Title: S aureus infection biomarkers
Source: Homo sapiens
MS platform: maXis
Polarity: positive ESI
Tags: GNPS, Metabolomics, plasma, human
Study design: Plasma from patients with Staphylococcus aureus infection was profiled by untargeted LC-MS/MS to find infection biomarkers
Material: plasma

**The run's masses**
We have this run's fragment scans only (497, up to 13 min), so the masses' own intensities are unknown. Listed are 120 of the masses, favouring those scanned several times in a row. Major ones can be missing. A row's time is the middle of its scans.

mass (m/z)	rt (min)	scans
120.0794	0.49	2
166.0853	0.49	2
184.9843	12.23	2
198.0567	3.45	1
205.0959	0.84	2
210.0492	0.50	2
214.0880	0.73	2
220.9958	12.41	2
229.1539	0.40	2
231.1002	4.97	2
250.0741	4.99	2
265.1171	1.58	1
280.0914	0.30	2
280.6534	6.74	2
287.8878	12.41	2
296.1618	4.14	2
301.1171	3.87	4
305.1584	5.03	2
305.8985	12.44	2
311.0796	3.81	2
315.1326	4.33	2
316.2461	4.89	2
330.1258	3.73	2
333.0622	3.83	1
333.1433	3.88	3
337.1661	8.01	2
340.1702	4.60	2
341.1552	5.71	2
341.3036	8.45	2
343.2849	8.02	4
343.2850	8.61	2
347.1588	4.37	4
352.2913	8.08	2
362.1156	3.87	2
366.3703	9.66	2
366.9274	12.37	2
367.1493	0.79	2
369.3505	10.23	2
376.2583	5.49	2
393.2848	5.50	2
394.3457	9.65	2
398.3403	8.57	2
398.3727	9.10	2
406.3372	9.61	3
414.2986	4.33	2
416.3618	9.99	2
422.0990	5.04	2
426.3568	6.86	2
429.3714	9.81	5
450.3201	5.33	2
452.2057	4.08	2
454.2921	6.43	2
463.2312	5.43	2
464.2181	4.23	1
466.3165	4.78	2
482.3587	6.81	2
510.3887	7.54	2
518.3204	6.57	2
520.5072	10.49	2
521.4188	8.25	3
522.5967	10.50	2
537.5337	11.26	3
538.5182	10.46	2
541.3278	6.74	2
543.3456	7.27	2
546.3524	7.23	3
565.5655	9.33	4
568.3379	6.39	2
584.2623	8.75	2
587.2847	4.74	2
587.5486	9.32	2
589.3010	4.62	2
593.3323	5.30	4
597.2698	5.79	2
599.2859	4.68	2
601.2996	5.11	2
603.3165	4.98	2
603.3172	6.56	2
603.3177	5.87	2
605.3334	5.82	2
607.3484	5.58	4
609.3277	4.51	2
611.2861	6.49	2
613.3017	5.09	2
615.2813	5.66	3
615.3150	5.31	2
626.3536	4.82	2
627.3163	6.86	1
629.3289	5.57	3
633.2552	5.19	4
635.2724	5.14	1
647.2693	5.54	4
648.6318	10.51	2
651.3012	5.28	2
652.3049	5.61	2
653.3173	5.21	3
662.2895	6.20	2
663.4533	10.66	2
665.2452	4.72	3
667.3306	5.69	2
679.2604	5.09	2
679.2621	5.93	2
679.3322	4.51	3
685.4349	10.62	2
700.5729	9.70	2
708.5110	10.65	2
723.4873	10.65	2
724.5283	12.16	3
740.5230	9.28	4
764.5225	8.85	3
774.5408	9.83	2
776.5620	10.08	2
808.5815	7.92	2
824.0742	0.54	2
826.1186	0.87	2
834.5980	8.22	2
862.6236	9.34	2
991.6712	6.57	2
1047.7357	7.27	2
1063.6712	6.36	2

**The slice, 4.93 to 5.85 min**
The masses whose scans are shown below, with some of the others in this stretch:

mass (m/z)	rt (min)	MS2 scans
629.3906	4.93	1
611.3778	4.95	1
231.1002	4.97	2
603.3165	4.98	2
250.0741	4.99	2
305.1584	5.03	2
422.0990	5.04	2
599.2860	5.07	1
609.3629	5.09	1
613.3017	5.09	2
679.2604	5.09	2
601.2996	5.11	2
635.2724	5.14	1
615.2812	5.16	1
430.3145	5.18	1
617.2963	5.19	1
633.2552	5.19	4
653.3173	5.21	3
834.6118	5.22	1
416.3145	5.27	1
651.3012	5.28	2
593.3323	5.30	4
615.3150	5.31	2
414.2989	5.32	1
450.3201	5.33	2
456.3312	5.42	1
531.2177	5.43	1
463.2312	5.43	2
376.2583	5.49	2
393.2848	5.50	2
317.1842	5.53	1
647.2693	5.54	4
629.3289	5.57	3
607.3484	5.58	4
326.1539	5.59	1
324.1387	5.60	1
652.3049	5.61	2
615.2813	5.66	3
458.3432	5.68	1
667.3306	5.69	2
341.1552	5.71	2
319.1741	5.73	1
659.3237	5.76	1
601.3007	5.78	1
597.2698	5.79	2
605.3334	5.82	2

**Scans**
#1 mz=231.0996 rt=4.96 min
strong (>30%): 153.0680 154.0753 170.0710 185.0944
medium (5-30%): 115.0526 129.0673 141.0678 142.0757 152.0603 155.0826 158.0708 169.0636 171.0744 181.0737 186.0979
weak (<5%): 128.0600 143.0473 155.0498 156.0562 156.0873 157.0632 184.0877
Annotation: Ion C14H15O3+, likely [M+H]+ of C14H14O3; structure open.
Peak formulas, by exact mass:
  115.0526: C9H7+
  141.0678: C11H9+ (C3H6O3 lost)
  153.0680: C12H9+ (C2H6O3 lost)
  169.0636: C12H9O+ (C2H6O2 lost)
  185.0944: C13H13O+ (CH2O2 lost)

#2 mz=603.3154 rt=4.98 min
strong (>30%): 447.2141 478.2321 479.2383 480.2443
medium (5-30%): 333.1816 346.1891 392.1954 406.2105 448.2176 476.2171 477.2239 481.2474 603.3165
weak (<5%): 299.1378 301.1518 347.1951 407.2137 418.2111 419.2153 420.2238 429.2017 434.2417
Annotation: Ion C34H43N4O6+, likely [M+H]+ of C34H42N4O6; structure open.
Peak formulas, by exact mass:
  299.1378: C17H19N2O3+
  333.1816: C23H25O2+
  346.1891: C22H24N3O+
  418.2111: C25H28N3O3+
  420.2238: C25H30N3O3+
  447.2141: C28H31O5+
  477.2239: C29H33O6+
  479.2383: C29H35O6+
  603.3165: C34H43N4O6+ (precursor)

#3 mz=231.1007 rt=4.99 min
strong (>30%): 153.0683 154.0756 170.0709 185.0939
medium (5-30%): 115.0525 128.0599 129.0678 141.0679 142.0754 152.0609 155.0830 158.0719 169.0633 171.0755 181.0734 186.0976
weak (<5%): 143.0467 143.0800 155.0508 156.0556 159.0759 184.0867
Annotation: Ion C14H15O3+, likely [M+H]+ of C14H14O3; structure open.
Peak formulas, by exact mass:
  115.0525: C9H7+
  129.0678: C10H9+
  141.0679: C11H9+ (C3H6O3 lost)
  153.0683: C12H9+ (C2H6O3 lost)
  169.0633: C12H9O+ (C2H6O2 lost)
  185.0939: C13H13O+ (CH2O2 lost)

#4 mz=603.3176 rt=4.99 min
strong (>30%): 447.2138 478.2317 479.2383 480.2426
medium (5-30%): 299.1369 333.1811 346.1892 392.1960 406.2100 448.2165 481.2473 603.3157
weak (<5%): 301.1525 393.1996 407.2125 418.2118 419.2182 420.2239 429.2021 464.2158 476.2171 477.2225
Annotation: Ion C34H43N4O6+, likely [M+H]+ of C34H42N4O6; structure open.
Peak formulas, by exact mass:
  299.1369: C17H19N2O3+
  346.1892: C22H24N3O+
  406.2100: C24H28N3O3+
  419.2182: C27H31O4+
  420.2239: C25H30N3O3+
  447.2138: C28H31O5+
  477.2225: C29H33O6+
  479.2383: C29H35O6+
  603.3157: C34H43N4O6+ (precursor)

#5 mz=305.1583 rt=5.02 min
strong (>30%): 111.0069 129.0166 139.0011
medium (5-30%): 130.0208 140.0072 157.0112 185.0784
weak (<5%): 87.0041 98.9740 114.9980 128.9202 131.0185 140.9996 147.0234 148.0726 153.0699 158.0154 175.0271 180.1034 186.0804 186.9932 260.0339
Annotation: Ion C14H25O7+, likely [M+H]+ of C14H24O7; structure open.
Peak formulas, by exact mass:
  111.0069: C5H3O3+
  129.0166: C5H5O4+
  157.0112: C6H5O5+
  185.0784: C9H13O4+
Ranked candidates for C14H24O7 [M+H]+:
  CCCCOC(=O)CC(O)(CC(=O)OCC)C(=O)OCC 6%
  5-butoxy-3-butoxycarbonyl-3-hydroxy-5-oxopentanoic acid, CCCCOC(=O)CC(O)(CC(=O)O)C(=O)OCCCC 5%
  1,3-Dibutyl citrate, CCCCOC(=O)CC(O)(CC(=O)OCCCC)C(=O)O 5%
  none of these 84%

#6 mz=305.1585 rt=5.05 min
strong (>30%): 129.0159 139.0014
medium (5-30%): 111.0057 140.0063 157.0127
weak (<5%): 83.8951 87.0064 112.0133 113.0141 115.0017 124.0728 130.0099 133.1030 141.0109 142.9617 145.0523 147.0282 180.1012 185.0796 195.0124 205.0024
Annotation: Ion C14H25O7+, likely [M+H]+ of C14H24O7; structure open.
Peak formulas, by exact mass:
  111.0057: C5H3O3+
  157.0127: C6H5O5+
Ranked candidates for C14H24O7 [M+H]+:
  CCCCOC(=O)CC(O)(CC(=O)OCC)C(=O)OCC 6%
  5-butoxy-3-butoxycarbonyl-3-hydroxy-5-oxopentanoic acid, CCCCOC(=O)CC(O)(CC(=O)O)C(=O)OCCCC 5%
  1,3-Dibutyl citrate, CCCCOC(=O)CC(O)(CC(=O)OCCCC)C(=O)O 5%
  none of these 84%

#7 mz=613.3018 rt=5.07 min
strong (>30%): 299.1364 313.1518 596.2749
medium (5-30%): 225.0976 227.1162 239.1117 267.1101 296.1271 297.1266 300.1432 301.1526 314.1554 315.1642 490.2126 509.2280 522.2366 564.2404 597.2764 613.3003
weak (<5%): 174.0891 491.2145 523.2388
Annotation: Ion C35H41N4O6+, likely [M+H]+ of C35H40N4O6; structure open.
Peak formulas, by exact mass:
  174.0891: C11H12NO+
  225.0976: C9H13N4O3+
  227.1162: C14H15N2O+
  239.1117: C10H15N4O3+
  267.1101: C16H15N2O2+
  296.1271: C18H18NO3+
  297.1266: C22H17O+
  299.1364: C17H19N2O3+
  300.1432: C14H22NO6+
  301.1526: C17H21N2O3+
  313.1518: C18H21N2O3+
  315.1642: C13H23N4O5+
  522.2366: C32H32N3O4+ (C3H9NO2 lost)
  596.2749: C35H38N3O6+ (NH3 lost)
  613.3003: C35H41N4O6+ (precursor)
Ranked candidates for C35H40N4O6 [M+H]+:
  C=CC1=C(C)C(=Cc2[nH]c(CC3N=C(C=C4NC(=O)C(C)=C4C=C)C(C)=C3CCC(=O)OC)c(CCC(=O)OC)c2C)NC1=O (in silico) 13%
  none of these 87%

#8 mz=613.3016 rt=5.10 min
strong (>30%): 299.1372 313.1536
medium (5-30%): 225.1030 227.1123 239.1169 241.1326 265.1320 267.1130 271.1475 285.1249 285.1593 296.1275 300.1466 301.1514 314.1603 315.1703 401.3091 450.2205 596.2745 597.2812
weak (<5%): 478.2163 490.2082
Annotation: Ion C35H41N4O6+, likely [M+H]+ of C35H40N4O6; structure open. Likely class: Tetrapyrroles and derivatives.
Peak formulas, by exact mass:
  227.1123: C9H15N4O3+
  239.1169: C15H15N2O+
  241.1326: C15H17N2O+
  265.1320: C17H17N2O+
  271.1475: C21H19+
  285.1249: C21H17O+
  296.1275: C18H18NO3+
  299.1372: C17H19N2O3+
  300.1466: C20H18N3+
  313.1536: C18H21N2O3+
  478.2163: C28H32NO6+
  596.2745: C35H38N3O6+ (NH3 lost)
Ranked candidates for C35H40N4O6 [M+H]+:
  C=CC1=C(C)C(=Cc2[nH]c(CC3N=C(C=C4NC(=O)C(C)=C4C=C)C(C)=C3CCC(=O)OC)c(CCC(=O)OC)c2C)NC1=O (in silico) 13%
  none of these 87%

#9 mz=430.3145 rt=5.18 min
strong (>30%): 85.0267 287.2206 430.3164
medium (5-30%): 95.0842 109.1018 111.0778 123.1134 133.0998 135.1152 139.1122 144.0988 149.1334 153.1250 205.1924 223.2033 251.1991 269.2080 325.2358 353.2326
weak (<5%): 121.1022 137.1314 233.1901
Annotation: The ion is C23H44NO6+.
Peak formulas, by exact mass:
  85.0267: C4H5O2+
  95.0842: C7H11+
  133.0998: C10H13+
  135.1152: C10H15+
  137.1314: C10H17+
  153.1250: C10H17O+
  205.1924: C15H25+
  223.2033: C15H27O+
  233.1901: C16H25O+
  251.1991: C16H27O2+
  269.2080: C16H29O3+
  287.2206: C16H31O4+
  325.2358: C19H33O4+
  430.3164: C23H44NO6+ (precursor)

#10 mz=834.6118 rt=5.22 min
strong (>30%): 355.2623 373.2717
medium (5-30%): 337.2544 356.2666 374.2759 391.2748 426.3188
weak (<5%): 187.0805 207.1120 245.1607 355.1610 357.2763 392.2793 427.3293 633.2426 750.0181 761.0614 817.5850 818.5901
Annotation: The ion is C48H84NO10+.
Peak formulas, by exact mass:
  337.2544: C17H37O6+
  355.2623: C24H35O2+
  373.2717: C24H37O3+
  426.3188: C24H44NO5+

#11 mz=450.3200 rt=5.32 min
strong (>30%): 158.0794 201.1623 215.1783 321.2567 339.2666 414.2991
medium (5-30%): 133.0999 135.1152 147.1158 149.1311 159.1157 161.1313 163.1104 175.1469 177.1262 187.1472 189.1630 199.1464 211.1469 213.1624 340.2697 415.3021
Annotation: Likely Glycoursodeoxycholic acid, CC(CCC(=O)NCC(=O)O)C1CCC2C3C(O)CC4CC(O)CCC4(C)C3CCC12C (C26H43NO5, [M+H]+).
Peak formulas, by exact mass:
  133.0999: C10H13+
  135.1152: C10H15+
  147.1158: C11H15+
  149.1311: C11H17+
  158.0794: C7H12NO3+ from *C(C)CCC(=O)NCC(=O)O
  159.1157: C12H15+
  161.1313: C12H17+
  163.1104: C11H15O+
  175.1469: C13H19+
  177.1262: C12H17O+
  187.1472: C14H19+
  189.1630: C14H21+
  199.1464: C15H19+
  201.1623: C15H21+
  211.1469: C16H19+
  213.1624: C16H21+
  215.1783: C16H23+
  321.2567: C24H33+
  339.2666: C24H35O+
  414.2991: C26H40NO3+ (2 H2O lost)
Ranked candidates for C26H43NO5 [M+H]+:
  Glycoursodeoxycholic acid, CC(CCC(=O)NCC(=O)O)C1CCC2C3C(O)CC4CC(O)CCC4(C)C3CCC12C 84%
  glycodeoxycholic acid, CC(CCC(=O)NCC(=O)O)C1CCC2C3CCC4CC(O)CCC4(C)C3CC(O)C12C 3%
  none of these 13%

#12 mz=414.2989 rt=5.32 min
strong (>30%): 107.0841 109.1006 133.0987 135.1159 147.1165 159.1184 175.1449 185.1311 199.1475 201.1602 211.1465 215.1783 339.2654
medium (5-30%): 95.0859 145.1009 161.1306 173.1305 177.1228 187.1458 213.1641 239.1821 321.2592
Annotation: Comes out with scan 11, and together they fit one molecule, C26H43NO5, as [M+H]+ there and [M+H-2H2O]+ here. That would make the ion C26H40NO3+.
Peak formulas, by exact mass:
  95.0859: C7H11+
  107.0841: C8H11+
  109.1006: C8H13+
  135.1159: C10H15+
  145.1009: C11H13+
  147.1165: C11H15+
  161.1306: C12H17+
  173.1305: C13H17+
  185.1311: C14H17+
  187.1458: C14H19+
  199.1475: C15H19+
  211.1465: C16H19+
  215.1783: C16H23+
  339.2654: C24H35O+ (C2H5NO2 lost)

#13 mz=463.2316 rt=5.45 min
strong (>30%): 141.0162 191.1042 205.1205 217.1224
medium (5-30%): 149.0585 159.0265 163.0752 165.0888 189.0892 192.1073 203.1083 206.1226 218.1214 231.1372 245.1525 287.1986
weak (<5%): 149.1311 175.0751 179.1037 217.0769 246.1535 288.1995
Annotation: The ion is C25H35O8+.
Peak formulas, by exact mass:
  141.0162: C6H5O4+
  149.0585: C9H9O2+
  149.1311: C11H17+
  159.0265: C6H7O5+
  163.0752: C10H11O2+
  165.0888: C10H13O2+
  175.0751: C11H11O2+
  189.0892: C12H13O2+
  191.1042: C12H15O2+
  205.1205: C13H17O2+
  217.1224: C14H17O2+
  231.1372: C15H19O2+
  245.1525: C16H21O2+
  287.1986: C19H27O2+

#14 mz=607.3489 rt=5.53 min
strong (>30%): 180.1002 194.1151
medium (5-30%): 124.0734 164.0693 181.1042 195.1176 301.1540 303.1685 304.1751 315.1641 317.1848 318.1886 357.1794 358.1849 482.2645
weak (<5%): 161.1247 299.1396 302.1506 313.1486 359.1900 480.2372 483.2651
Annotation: Ion C34H47N4O6+, likely [M+H]+ of C34H46N4O6; structure open.
Peak formulas, by exact mass:
  164.0693: C9H10NO2+
  180.1002: C10H14NO2+
  194.1151: C11H16NO2+
  301.1540: C17H21N2O3+
  303.1685: C17H23N2O3+
  304.1751: C14H26NO6+
  315.1641: C13H23N4O5+
  317.1848: C18H25N2O3+

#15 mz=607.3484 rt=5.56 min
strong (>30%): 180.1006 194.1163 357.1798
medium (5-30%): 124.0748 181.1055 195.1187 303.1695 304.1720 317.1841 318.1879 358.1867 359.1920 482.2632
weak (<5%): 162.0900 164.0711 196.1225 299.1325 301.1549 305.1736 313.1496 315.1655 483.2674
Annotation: Ion C34H47N4O6+, likely [M+H]+ of C34H46N4O6; structure open.
Peak formulas, by exact mass:
  124.0748: C7H10NO+
  180.1006: C10H14NO2+
  194.1163: C11H16NO2+
  303.1695: C17H23N2O3+
  317.1841: C18H25N2O3+
  358.1867: C23H24N3O+

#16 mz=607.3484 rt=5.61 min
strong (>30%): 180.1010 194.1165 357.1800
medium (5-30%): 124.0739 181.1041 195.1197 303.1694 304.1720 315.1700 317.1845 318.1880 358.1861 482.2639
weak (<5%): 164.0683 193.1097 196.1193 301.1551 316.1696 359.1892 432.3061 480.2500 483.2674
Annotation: Ion C34H47N4O6+, likely [M+H]+ of C34H46N4O6; structure open. Likely class: Tetrapyrroles and derivatives.
Peak formulas, by exact mass:
  124.0739: C7H10NO+
  180.1010: C10H14NO2+
  194.1165: C11H16NO2+
  303.1694: C17H23N2O3+
  317.1845: C18H25N2O3+

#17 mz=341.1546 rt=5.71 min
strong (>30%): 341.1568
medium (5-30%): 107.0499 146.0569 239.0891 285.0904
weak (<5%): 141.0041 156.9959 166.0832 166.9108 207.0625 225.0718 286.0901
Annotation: Ion C15H26NaO7+, likely [M+Na]+ of C15H26O7; structure open. This scan alone may not settle the call.
Peak formulas, by exact mass:
  207.0625: C9H12NaO4+
  225.0718: C9H14NaO5+
  285.0904: C11H18NaO7+ (C4H8 lost)
  341.1568: C15H26NaO7+ (precursor)

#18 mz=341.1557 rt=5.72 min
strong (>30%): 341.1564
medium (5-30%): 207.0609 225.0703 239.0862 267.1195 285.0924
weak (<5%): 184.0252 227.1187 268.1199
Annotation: Ion C15H26NaO7+, likely [M+Na]+ of C15H26O7; structure open. Likely class: Carboxylic acids and derivatives.
Peak formulas, by exact mass:
  207.0609: C9H12NaO4+
  225.0703: C9H14NaO5+
  239.0862: C10H16NaO5+
  285.0924: C11H18NaO7+ (C4H8 lost)
  341.1564: C15H26NaO7+ (precursor)

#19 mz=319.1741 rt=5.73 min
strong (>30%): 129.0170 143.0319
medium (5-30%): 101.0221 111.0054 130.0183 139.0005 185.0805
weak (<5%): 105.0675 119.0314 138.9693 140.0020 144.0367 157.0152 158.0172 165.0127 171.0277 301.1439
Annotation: Appears at about the same time as scan 17, and together they fit one molecule, C15H26O7, as [M+Na]+ there and [M+H]+ here. So this ion is probably C15H27O7+.
Peak formulas, by exact mass:
  101.0221: C4H5O3+
  129.0170: C5H5O4+
  143.0319: C6H7O4+
  185.0805: C9H13O4+
Ranked candidates for C15H26O7 [M+H]+:
  CCCCOC(=O)CC(O)(CC(=O)OCCCC)C(=O)OC (in silico) 12%
  CCCCOC(=O)CC(O)(CC(=O)OC)C(=O)OCCCC (in silico) 7%
  CCCCOC(CC(=O)OC)(CC(=O)OCCC)C(=O)OC 3%
  none of these 78%

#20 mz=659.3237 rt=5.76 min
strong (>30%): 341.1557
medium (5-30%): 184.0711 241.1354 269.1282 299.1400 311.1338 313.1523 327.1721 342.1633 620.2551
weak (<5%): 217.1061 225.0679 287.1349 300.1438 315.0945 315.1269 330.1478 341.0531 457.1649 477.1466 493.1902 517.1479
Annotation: Appears at about the same time as scan 17, and together they fit one molecule, C15H26O7, as [M+Na]+ there and [2M+Na]+ here. The ion is then C30H52NaO14+.
Peak formulas, by exact mass:
  217.1061: C10H17O5+
  311.1338: C12H23O9+
  315.1269: C11H23O10+
  457.1649: C19H30NaO11+

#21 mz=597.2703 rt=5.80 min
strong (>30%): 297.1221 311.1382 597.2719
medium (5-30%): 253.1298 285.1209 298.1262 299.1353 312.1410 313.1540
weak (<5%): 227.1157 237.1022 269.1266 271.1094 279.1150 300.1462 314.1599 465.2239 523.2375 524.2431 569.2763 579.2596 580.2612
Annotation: Ion C34H37N4O6+, likely [M+H]+ of C34H36N4O6; structure open.
Peak formulas, by exact mass:
  237.1022: C15H13N2O+
  279.1150: C22H15+
  285.1209: C16H17N2O3+
  297.1221: C17H17N2O3+
  299.1353: C17H19N2O3+
  311.1382: C18H19N2O3+
  597.2719: C34H37N4O6+ (precursor)
Ranked candidates for C34H36N4O6 [M+H]+:
  C=CC1=C(C)C(C=c2[nH]c(=Cc3[nH]c(C=C4NC(=O)C(C)=C4C=C)c(C)c3CCC(=O)O)c(CCC(=O)OC)c2C)=NC1=O (in silico) 5%
  C=CC1=C(C)C(C=c2[nH]c(=Cc3[nH]c(C=C4NC(=O)C(C)=C4C=C)c(C)c3CCC(=O)OC)c(CCC(=O)O)c2C)=NC1=O (in silico) 5%
  none of these 90%

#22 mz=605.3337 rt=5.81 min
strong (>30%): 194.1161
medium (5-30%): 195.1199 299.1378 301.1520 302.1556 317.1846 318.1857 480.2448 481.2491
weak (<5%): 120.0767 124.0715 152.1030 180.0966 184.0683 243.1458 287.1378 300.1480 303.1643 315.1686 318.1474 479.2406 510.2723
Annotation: Ion C34H45N4O6+, likely [M+H]+ of C34H44N4O6; structure open. Likely class: Tetrapyrroles and derivatives.
Peak formulas, by exact mass:
  180.0966: C5H14N3O4+
  194.1161: C11H16NO2+
  287.1378: C16H19N2O3+
  299.1378: C17H19N2O3+
  301.1520: C17H21N2O3+
  317.1846: C18H25N2O3+
  480.2448: C27H34N3O5+

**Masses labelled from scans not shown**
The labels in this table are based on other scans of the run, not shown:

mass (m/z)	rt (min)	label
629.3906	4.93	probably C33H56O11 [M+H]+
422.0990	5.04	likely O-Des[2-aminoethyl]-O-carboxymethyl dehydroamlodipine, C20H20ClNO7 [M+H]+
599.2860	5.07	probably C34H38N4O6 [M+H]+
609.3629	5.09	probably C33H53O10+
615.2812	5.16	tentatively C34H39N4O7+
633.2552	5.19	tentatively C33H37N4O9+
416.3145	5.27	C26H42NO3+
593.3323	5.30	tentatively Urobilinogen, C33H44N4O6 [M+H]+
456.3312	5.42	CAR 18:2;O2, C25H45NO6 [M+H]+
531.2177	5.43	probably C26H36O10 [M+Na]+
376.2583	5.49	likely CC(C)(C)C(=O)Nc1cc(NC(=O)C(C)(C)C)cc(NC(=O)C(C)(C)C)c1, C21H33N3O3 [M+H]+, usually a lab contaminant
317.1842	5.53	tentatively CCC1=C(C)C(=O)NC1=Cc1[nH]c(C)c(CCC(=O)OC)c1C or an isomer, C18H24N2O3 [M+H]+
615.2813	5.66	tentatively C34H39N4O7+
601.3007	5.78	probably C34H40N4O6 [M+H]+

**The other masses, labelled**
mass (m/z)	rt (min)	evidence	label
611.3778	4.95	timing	probably [M+H-H2O]+ of the molecule that gives 629.3906 (C33H56O11)
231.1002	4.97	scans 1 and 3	probably C14H14O3 [M+H]+
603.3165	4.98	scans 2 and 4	probably C34H42N4O6 [M+H]+
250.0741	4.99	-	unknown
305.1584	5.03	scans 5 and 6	probably C14H24O7 [M+H]+
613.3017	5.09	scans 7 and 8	probably C35H40N4O6 [M+H]+
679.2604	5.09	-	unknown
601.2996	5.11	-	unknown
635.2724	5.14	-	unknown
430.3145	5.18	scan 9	C23H44NO6+
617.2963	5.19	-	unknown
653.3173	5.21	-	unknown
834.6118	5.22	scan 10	C48H84NO10+
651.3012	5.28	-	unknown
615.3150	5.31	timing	probably [M+Na]+ of the molecule that gives 593.3323 (tentatively Urobilinogen)
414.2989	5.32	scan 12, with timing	probably [M+H-2H2O]+ of the molecule that gives 450.3201 (likely Glycoursodeoxycholic acid)
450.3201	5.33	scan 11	likely Glycoursodeoxycholic acid, C26H43NO5 [M+H]+
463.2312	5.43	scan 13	C25H35O8+
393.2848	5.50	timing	probably [M+NH4]+ of the molecule that gives 376.2583 (C21H33N3O3), usually a lab contaminant
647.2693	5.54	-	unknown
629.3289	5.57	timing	probably [M+Na]+ of the molecule that gives 607.3484 (C34H46N4O6)
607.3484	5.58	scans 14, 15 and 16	probably C34H46N4O6 [M+H]+
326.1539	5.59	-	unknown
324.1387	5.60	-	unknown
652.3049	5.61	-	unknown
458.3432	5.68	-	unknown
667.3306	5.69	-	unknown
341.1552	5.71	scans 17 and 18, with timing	probably [M+Na]+ of the molecule that gives 319.1741 (C15H26O7)
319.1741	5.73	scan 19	probably C15H26O7 [M+H]+
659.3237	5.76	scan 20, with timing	probably [2M+Na]+ of the molecule that gives 319.1741 (C15H26O7)
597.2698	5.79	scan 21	probably C34H36N4O6 [M+H]+
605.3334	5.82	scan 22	probably C34H44N4O6 [M+H]+

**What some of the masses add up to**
- At 4.93 min, 2 masses probably come from one molecule, C33H56O11: 629.3906 [M+H]+ and 611.3778 [M+H-H2O]+.
- At 5.30 min, 2 masses probably come from one molecule, tentatively Urobilinogen (C33H44N4O6): 593.3323 [M+H]+ and 615.3150 [M+Na]+.
- At 5.33 min, 2 masses probably come from one molecule, likely Glycoursodeoxycholic acid (C26H43NO5): 450.3201 [M+H]+ and 414.2989 [M+H-2H2O]+.
- At 5.49 min, 2 masses probably come from one molecule, likely CC(C)(C)C(=O)Nc1cc(NC(=O)C(C)(C)C)cc(NC(=O)C(C)(C)C)c1 (C21H33N3O3), usually a lab contaminant: 376.2583 [M+H]+ and 393.2848 [M+NH4]+.
- At 5.58 min, 2 masses probably come from one molecule, C34H46N4O6: 607.3484 [M+H]+ and 629.3289 [M+Na]+.
- At 5.73 min, 3 masses probably come from one molecule, C15H26O7: 319.1741 [M+H]+, 341.1552 [M+Na]+ and 659.3237 [2M+Na]+.